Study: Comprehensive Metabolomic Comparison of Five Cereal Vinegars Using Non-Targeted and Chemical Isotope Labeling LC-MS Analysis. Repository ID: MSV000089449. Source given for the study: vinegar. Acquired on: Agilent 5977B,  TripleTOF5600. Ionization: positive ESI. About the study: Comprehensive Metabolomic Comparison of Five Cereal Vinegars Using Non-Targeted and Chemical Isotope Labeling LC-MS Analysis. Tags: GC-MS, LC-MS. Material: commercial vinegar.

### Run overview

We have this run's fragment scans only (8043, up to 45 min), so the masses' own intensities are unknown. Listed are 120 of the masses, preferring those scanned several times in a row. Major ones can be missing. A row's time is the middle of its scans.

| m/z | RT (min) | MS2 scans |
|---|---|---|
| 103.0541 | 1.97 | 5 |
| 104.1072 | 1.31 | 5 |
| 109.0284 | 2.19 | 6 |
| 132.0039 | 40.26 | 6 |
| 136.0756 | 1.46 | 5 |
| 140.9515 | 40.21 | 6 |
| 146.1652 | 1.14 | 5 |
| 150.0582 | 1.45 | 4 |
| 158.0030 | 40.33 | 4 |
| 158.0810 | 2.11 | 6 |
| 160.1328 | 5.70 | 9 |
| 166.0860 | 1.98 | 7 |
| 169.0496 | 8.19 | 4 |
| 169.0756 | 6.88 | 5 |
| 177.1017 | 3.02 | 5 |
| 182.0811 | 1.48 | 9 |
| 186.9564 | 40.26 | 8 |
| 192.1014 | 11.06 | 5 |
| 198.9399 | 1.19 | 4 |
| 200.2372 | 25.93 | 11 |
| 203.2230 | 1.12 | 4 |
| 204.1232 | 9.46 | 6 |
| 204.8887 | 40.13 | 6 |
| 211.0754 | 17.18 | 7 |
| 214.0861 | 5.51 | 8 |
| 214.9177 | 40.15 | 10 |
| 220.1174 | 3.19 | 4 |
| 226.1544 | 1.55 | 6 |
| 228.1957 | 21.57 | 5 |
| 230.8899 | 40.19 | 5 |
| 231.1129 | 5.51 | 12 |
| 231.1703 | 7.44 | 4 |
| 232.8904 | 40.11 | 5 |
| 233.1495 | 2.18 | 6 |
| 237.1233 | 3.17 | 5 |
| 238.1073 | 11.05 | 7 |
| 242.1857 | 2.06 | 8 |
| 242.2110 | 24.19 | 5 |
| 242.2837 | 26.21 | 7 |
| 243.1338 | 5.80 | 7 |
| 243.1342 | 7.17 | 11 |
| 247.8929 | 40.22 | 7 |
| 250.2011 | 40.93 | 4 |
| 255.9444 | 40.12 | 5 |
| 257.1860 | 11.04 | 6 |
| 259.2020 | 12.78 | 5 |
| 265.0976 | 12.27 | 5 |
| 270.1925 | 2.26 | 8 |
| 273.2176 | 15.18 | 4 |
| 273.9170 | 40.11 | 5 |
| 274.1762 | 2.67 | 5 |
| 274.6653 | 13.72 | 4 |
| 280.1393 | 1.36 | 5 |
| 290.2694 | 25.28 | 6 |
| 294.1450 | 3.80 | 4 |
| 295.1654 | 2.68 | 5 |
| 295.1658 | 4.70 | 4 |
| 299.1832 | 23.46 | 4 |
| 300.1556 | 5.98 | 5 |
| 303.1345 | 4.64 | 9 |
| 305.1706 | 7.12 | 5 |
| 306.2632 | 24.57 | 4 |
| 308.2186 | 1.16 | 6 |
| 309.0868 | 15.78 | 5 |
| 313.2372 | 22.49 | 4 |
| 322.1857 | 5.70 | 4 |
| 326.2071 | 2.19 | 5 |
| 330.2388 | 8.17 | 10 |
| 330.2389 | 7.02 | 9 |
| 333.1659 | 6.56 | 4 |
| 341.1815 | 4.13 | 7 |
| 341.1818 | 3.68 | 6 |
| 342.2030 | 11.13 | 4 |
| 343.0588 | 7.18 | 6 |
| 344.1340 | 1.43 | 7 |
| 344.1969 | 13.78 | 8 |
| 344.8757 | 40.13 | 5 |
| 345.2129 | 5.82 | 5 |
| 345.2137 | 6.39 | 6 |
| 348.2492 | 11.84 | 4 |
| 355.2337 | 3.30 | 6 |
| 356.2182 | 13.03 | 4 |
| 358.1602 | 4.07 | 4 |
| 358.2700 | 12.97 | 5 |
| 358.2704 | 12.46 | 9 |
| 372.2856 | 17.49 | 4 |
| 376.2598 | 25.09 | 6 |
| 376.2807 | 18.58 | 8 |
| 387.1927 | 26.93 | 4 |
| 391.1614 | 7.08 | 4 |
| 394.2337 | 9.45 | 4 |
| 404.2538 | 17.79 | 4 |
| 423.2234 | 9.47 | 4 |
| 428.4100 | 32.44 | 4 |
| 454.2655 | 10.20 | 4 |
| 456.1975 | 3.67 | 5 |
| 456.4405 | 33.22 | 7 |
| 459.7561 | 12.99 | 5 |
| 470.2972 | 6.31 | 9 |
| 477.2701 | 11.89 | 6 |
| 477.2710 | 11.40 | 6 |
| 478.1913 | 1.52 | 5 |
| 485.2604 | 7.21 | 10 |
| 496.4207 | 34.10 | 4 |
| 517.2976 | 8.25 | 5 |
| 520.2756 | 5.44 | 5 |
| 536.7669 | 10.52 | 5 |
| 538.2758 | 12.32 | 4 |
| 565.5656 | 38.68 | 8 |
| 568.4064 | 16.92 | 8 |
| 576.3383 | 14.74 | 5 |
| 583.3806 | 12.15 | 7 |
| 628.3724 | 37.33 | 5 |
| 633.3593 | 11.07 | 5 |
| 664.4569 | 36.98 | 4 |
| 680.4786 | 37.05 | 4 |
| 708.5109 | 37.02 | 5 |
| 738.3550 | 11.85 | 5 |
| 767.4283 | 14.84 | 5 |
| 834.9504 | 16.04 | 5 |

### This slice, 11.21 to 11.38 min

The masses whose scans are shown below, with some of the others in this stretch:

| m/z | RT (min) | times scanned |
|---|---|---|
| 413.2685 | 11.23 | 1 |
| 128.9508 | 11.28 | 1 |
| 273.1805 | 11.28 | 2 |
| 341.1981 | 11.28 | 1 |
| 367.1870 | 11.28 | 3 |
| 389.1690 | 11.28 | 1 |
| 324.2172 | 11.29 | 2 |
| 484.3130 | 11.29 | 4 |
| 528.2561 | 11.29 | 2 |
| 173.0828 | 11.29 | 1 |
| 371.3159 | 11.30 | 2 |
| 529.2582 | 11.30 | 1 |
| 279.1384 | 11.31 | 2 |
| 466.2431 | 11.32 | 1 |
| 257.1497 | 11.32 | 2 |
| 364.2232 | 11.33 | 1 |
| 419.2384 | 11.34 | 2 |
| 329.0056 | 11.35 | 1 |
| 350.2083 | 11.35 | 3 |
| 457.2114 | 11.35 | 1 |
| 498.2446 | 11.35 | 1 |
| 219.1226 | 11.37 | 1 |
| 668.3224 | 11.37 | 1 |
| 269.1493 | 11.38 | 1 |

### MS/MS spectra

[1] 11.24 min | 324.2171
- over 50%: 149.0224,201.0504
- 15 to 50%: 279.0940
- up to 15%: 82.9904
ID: Tentative composition C18H30NO4+. This scan alone may not settle the call. Some main peaks are unassigned, so the spectrum may be mixed.

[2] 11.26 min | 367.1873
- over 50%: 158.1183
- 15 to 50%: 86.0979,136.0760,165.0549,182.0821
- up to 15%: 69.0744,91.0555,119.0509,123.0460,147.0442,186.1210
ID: Ion C18H27N2O6+, likely [M+H]+ of C18H26N2O6; structure open.
Peak assignments:
- 136.0760 C8H10NO+
- 147.0442 C9H7O2+
- 158.1183 C8H16NO2+
- 165.0549 C9H9O3+
- 182.0821 C9H12NO3+
Possible structures for C18H26N2O6 [M+H]+ (probability):
- CCC(C)C(NC(=O)C(C)O)C(=O)NC(Cc1ccc(O)cc1)C(=O)O (in silico) 0.08
- CC(C)CC(NC(=O)C(C)O)C(=O)NC(Cc1ccc(O)cc1)C(=O)O (in silico) 0.04
- something else 0.88

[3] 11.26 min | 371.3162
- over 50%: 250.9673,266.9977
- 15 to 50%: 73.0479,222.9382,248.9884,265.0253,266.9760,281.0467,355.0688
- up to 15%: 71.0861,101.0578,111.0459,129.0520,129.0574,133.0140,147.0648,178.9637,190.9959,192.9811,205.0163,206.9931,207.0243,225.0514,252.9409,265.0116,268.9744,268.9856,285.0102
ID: Likely siloxane background ion.

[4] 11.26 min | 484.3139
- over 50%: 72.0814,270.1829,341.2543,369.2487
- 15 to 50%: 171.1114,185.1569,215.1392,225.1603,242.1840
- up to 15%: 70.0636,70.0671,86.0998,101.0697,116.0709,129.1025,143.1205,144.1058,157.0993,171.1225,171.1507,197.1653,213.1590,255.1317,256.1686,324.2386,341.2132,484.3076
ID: Ion C23H42N5O6+, likely [M+H]+ of C23H41N5O6; structure open.
Peak assignments:
- 72.0814 C4H10N+
- 116.0709 C5H10NO2+
- 129.1025 C6H13N2O+
- 215.1392 C10H19N2O3+
- 225.1603 C12H21N2O2+
- 341.2543 C17H33N4O3+
- 369.2487 C18H33N4O4+

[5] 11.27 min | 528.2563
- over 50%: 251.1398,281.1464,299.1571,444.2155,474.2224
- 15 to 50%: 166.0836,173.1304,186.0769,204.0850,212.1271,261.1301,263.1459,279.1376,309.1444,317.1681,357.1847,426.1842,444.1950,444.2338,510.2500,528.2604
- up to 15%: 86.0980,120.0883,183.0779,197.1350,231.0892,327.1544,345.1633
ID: Ion C24H38N3O10+, likely [M+H]+ of C24H37N3O10; structure open.
Peak assignments:
- 186.0769 C8H12NO4+
- 251.1398 C13H19N2O3+
- 279.1376 C19H19O2+
- 309.1444 C15H21N2O5+
- 327.1544 C15H23N2O6+
- 444.2155 C23H30N3O6+
- 444.2338 C20H34N3O8+ (C4H4O2 lost)
- 474.2224 C24H32N3O7+ (3 H2O lost)
- 528.2604 C24H38N3O10+ (precursor)

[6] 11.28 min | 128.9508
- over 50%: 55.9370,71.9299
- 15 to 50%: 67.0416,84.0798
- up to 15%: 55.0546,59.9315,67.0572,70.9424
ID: Likely inorganic or metal-containing ion.

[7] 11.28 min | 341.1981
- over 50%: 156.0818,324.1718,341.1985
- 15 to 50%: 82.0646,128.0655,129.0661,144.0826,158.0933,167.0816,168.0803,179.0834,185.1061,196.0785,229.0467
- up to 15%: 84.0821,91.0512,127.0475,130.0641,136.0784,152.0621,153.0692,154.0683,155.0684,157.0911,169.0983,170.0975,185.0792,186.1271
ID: Precursor loses NH3 to 324.1718. Low-mass fragments fit 170.0975 C12H12N+, 156.0818 C11H10N+, 129.0661 C5H9N2O2+, 82.0646 C5H8N+.

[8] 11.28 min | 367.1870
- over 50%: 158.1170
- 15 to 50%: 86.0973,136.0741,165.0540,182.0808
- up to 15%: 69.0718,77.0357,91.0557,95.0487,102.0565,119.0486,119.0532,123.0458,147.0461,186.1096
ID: Ion C18H27N2O6+, likely [M+H]+ of C18H26N2O6; structure open.
Peak assignments:
- 86.0973 C5H12N+
- 119.0486 C8H7O+
- 158.1170 C8H16NO2+
- 165.0540 C9H9O3+
- 182.0808 C9H12NO3+
Possible structures for C18H26N2O6 [M+H]+ (probability):
- CCC(C)C(NC(=O)C(C)O)C(=O)NC(Cc1ccc(O)cc1)C(=O)O (in silico) 0.08
- CC(C)CC(NC(=O)C(C)O)C(=O)NC(Cc1ccc(O)cc1)C(=O)O (in silico) 0.04
- something else 0.88

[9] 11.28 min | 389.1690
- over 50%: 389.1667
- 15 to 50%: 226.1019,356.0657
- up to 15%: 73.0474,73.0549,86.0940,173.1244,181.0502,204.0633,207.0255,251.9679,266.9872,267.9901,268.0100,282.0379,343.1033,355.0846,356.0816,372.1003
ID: Comes out with scan 2, and together they fit one molecule, C18H26N2O6, as [M+H]+ there and [M+Na]+ here. The ion is then C18H26N2NaO6+.

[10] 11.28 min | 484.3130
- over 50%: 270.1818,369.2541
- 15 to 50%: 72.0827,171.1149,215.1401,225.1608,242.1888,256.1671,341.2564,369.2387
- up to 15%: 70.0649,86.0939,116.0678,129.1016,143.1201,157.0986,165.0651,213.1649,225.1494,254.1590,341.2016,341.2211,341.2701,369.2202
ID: Ion C23H42N5O6+, likely [M+H]+ of C23H41N5O6; structure open.
Peak assignments:
- 70.0649 C4H8N+
- 129.1016 C6H13N2O+
- 213.1649 C16H21+
- 215.1401 C10H19N2O3+
- 225.1494 C13H21O3+
- 225.1608 C12H21N2O2+
- 270.1818 C13H24N3O3+
- 341.2564 C17H33N4O3+
- 369.2387 C19H33N2O5+
- 369.2541 C21H31N5O+•

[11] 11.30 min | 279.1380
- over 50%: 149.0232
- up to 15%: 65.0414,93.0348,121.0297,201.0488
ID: Tentative composition C19H19O2+. The call may need more than this one scan. Some main peaks are unassigned, so the spectrum may be mixed.

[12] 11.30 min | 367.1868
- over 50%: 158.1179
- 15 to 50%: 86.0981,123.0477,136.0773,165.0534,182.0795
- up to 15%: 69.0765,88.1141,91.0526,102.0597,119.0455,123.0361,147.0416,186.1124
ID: Ion C18H27N2O6+, likely [M+H]+ of C18H26N2O6; structure open.
Peak assignments:
- 119.0455 C3H7N2O3+
- 158.1179 C8H16NO2+
- 186.1124 C9H16NO3+
Possible structures for C18H26N2O6 [M+H]+ (probability):
- CCC(C)C(NC(=O)C(C)O)C(=O)NC(Cc1ccc(O)cc1)C(=O)O (in silico) 0.08
- CC(C)CC(NC(=O)C(C)O)C(=O)NC(Cc1ccc(O)cc1)C(=O)O (in silico) 0.04
- something else 0.88

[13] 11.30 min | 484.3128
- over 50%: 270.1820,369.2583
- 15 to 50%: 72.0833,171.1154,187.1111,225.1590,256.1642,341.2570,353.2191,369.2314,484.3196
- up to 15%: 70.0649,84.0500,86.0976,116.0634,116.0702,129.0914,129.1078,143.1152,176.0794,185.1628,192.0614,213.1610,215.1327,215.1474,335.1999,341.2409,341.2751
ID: Ion C23H42N5O6+, likely [M+H]+ of C23H41N5O6; structure open. Class: Polypeptides. This scan alone may not settle the call.
Peak assignments:
- 70.0649 C4H8N+
- 116.0702 C5H10NO2+
- 192.0614 C5H10N3O5+
- 213.1610 C11H21N2O2+
- 270.1820 C13H24N3O3+
- 335.1999 C21H25N3O+•
- 341.2409 C13H33N4O6+
- 353.2191 C17H29N4O4+
- 484.3196 C23H42N5O6+ (precursor)

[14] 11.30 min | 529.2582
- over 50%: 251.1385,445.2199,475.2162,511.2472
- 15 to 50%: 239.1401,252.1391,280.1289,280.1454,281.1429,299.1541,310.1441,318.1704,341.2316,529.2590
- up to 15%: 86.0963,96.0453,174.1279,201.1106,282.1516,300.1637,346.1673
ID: Ion C24H38N3O10+, likely [M+H]+ of C24H37N3O10; structure open. What was isolated is the M+1 isotope of that ion.

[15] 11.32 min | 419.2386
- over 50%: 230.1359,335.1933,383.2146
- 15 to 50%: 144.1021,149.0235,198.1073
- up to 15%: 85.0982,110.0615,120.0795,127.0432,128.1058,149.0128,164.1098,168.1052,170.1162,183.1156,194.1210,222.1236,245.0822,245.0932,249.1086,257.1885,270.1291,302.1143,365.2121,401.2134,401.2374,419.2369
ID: Tentative composition C19H35N2O8+. This scan alone may not settle the call.

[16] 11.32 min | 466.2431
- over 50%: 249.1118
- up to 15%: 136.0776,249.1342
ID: The ion is C24H36NO8+.
Peak assignments:
- 249.1118 C14H17O4+
- 249.1342 C11H21O6+
Possible structures for C24H32O8 [M+NH4]+ (probability):
- C=C1C(=O)OC2C(O)CC3C(OC(=O)C(C)=CC)CC(OC(=O)C(C)=CC)C3(C)C(O)C12 0.28
- something else 0.72

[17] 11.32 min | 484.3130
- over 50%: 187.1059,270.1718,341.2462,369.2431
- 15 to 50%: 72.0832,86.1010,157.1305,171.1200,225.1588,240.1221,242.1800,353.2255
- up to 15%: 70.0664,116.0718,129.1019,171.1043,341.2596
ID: Ion C23H42N5O6+, likely [M+H]+ of C23H41N5O6; structure open. Class: Polypeptides. This scan alone may not settle the call.
Peak assignments:
- 171.1043 C12H13N+•
- 225.1588 C10H19N5O+•
- 270.1718 C14H24NO4+
- 341.2462 C21H31N3O+•
- 341.2596 C22H33N2O+
- 369.2431 C22H31N3O2+•

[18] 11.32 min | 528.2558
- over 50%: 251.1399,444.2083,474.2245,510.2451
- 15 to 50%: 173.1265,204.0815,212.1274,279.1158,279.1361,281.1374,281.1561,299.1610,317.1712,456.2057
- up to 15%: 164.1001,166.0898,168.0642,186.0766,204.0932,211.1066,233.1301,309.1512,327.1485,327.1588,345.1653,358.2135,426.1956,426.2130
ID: Ion C24H38N3O10+, likely [M+H]+ of C24H37N3O10; structure open.
Peak assignments:
- 186.0766 C8H12NO4+
- 204.0815 C15H10N+
- 212.1274 C11H18NO3+
- 233.1301 C13H17N2O2+
- 251.1399 C13H19N2O3+
- 279.1361 C17H17N3O+•
- 299.1610 C14H23N2O5+
- 317.1712 C14H25N2O6+
- 345.1653 C15H25N2O7+
- 358.2135 C20H28N3O3+
- 426.2130 C21H32NO8+
- 474.2245 C24H32N3O7+ (3 H2O lost)
- 510.2451 C24H36N3O9+ (H2O lost)

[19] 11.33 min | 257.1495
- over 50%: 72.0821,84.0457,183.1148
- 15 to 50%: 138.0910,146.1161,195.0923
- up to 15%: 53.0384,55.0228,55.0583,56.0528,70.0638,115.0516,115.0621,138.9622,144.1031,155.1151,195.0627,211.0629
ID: Tentative composition C12H21N2O4+. Another ion of the same compound would help confirm this.

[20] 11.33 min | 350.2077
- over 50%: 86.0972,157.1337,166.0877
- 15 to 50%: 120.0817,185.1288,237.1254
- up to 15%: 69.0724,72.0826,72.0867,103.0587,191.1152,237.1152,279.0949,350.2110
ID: Tentatively Ile-Ala-Phe, CCC(C)C(N)C(=O)NC(C)C(=O)NC(Cc1ccccc1)C(=O)O or a related isomer (C18H27N3O4, [M+H]+). Class: Polypeptides.
Peak assignments:
- 86.0972 C5H12N+
- 120.0817 C8H10N+
- 157.1337 C8H17N2O+
- 185.1288 C9H17N2O2+
- 237.1254 C15H15N3+•
- 350.2110 C18H28N3O4+ (precursor)

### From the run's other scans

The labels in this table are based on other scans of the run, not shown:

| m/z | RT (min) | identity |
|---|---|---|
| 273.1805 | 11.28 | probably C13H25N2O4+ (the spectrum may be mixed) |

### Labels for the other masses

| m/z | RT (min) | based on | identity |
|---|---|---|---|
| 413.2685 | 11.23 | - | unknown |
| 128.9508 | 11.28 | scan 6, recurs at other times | probably an inorganic or metal-containing ion (perhaps background, or a peak's tail) |
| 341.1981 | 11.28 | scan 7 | unknown |
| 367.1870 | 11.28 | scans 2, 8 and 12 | probably C18H26N2O6 [M+H]+ |
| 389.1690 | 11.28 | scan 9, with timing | probably [M+Na]+ of the molecule that gives 367.1870 (C18H26N2O6) |
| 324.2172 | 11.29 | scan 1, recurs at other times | tentatively C18H30NO4+ (the spectrum may be mixed) (perhaps background, or a peak's tail) |
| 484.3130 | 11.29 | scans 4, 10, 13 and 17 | probably C23H41N5O6 [M+H]+ |
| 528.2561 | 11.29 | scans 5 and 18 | probably C24H37N3O10 [M+H]+ |
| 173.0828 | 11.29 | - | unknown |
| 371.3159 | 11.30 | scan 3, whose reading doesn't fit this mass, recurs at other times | unknown (perhaps background, or a peak's tail) |
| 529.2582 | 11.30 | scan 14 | perhaps an isotope peak of C24H38N3O10+ |
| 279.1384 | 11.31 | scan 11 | tentatively C19H19O2+ (the spectrum may be mixed) |
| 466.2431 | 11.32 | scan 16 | C24H36NO8+ |
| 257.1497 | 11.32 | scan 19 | tentatively C12H21N2O4+ |
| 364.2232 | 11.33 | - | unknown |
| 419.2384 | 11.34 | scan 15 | tentatively C19H35N2O8+ |
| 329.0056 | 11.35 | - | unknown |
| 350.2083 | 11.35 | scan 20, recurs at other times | tentatively Ile-Ala-Phe or an isomer, C18H27N3O4 [M+H]+ (perhaps background, or a peak's tail) |
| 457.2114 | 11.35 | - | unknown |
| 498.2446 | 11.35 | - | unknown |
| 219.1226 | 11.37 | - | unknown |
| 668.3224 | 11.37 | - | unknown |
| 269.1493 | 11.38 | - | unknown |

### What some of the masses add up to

- At 11.28 min, 2 masses probably come from one molecule, C18H26N2O6: 367.1870 [M+H]+ and 389.1690 [M+Na]+.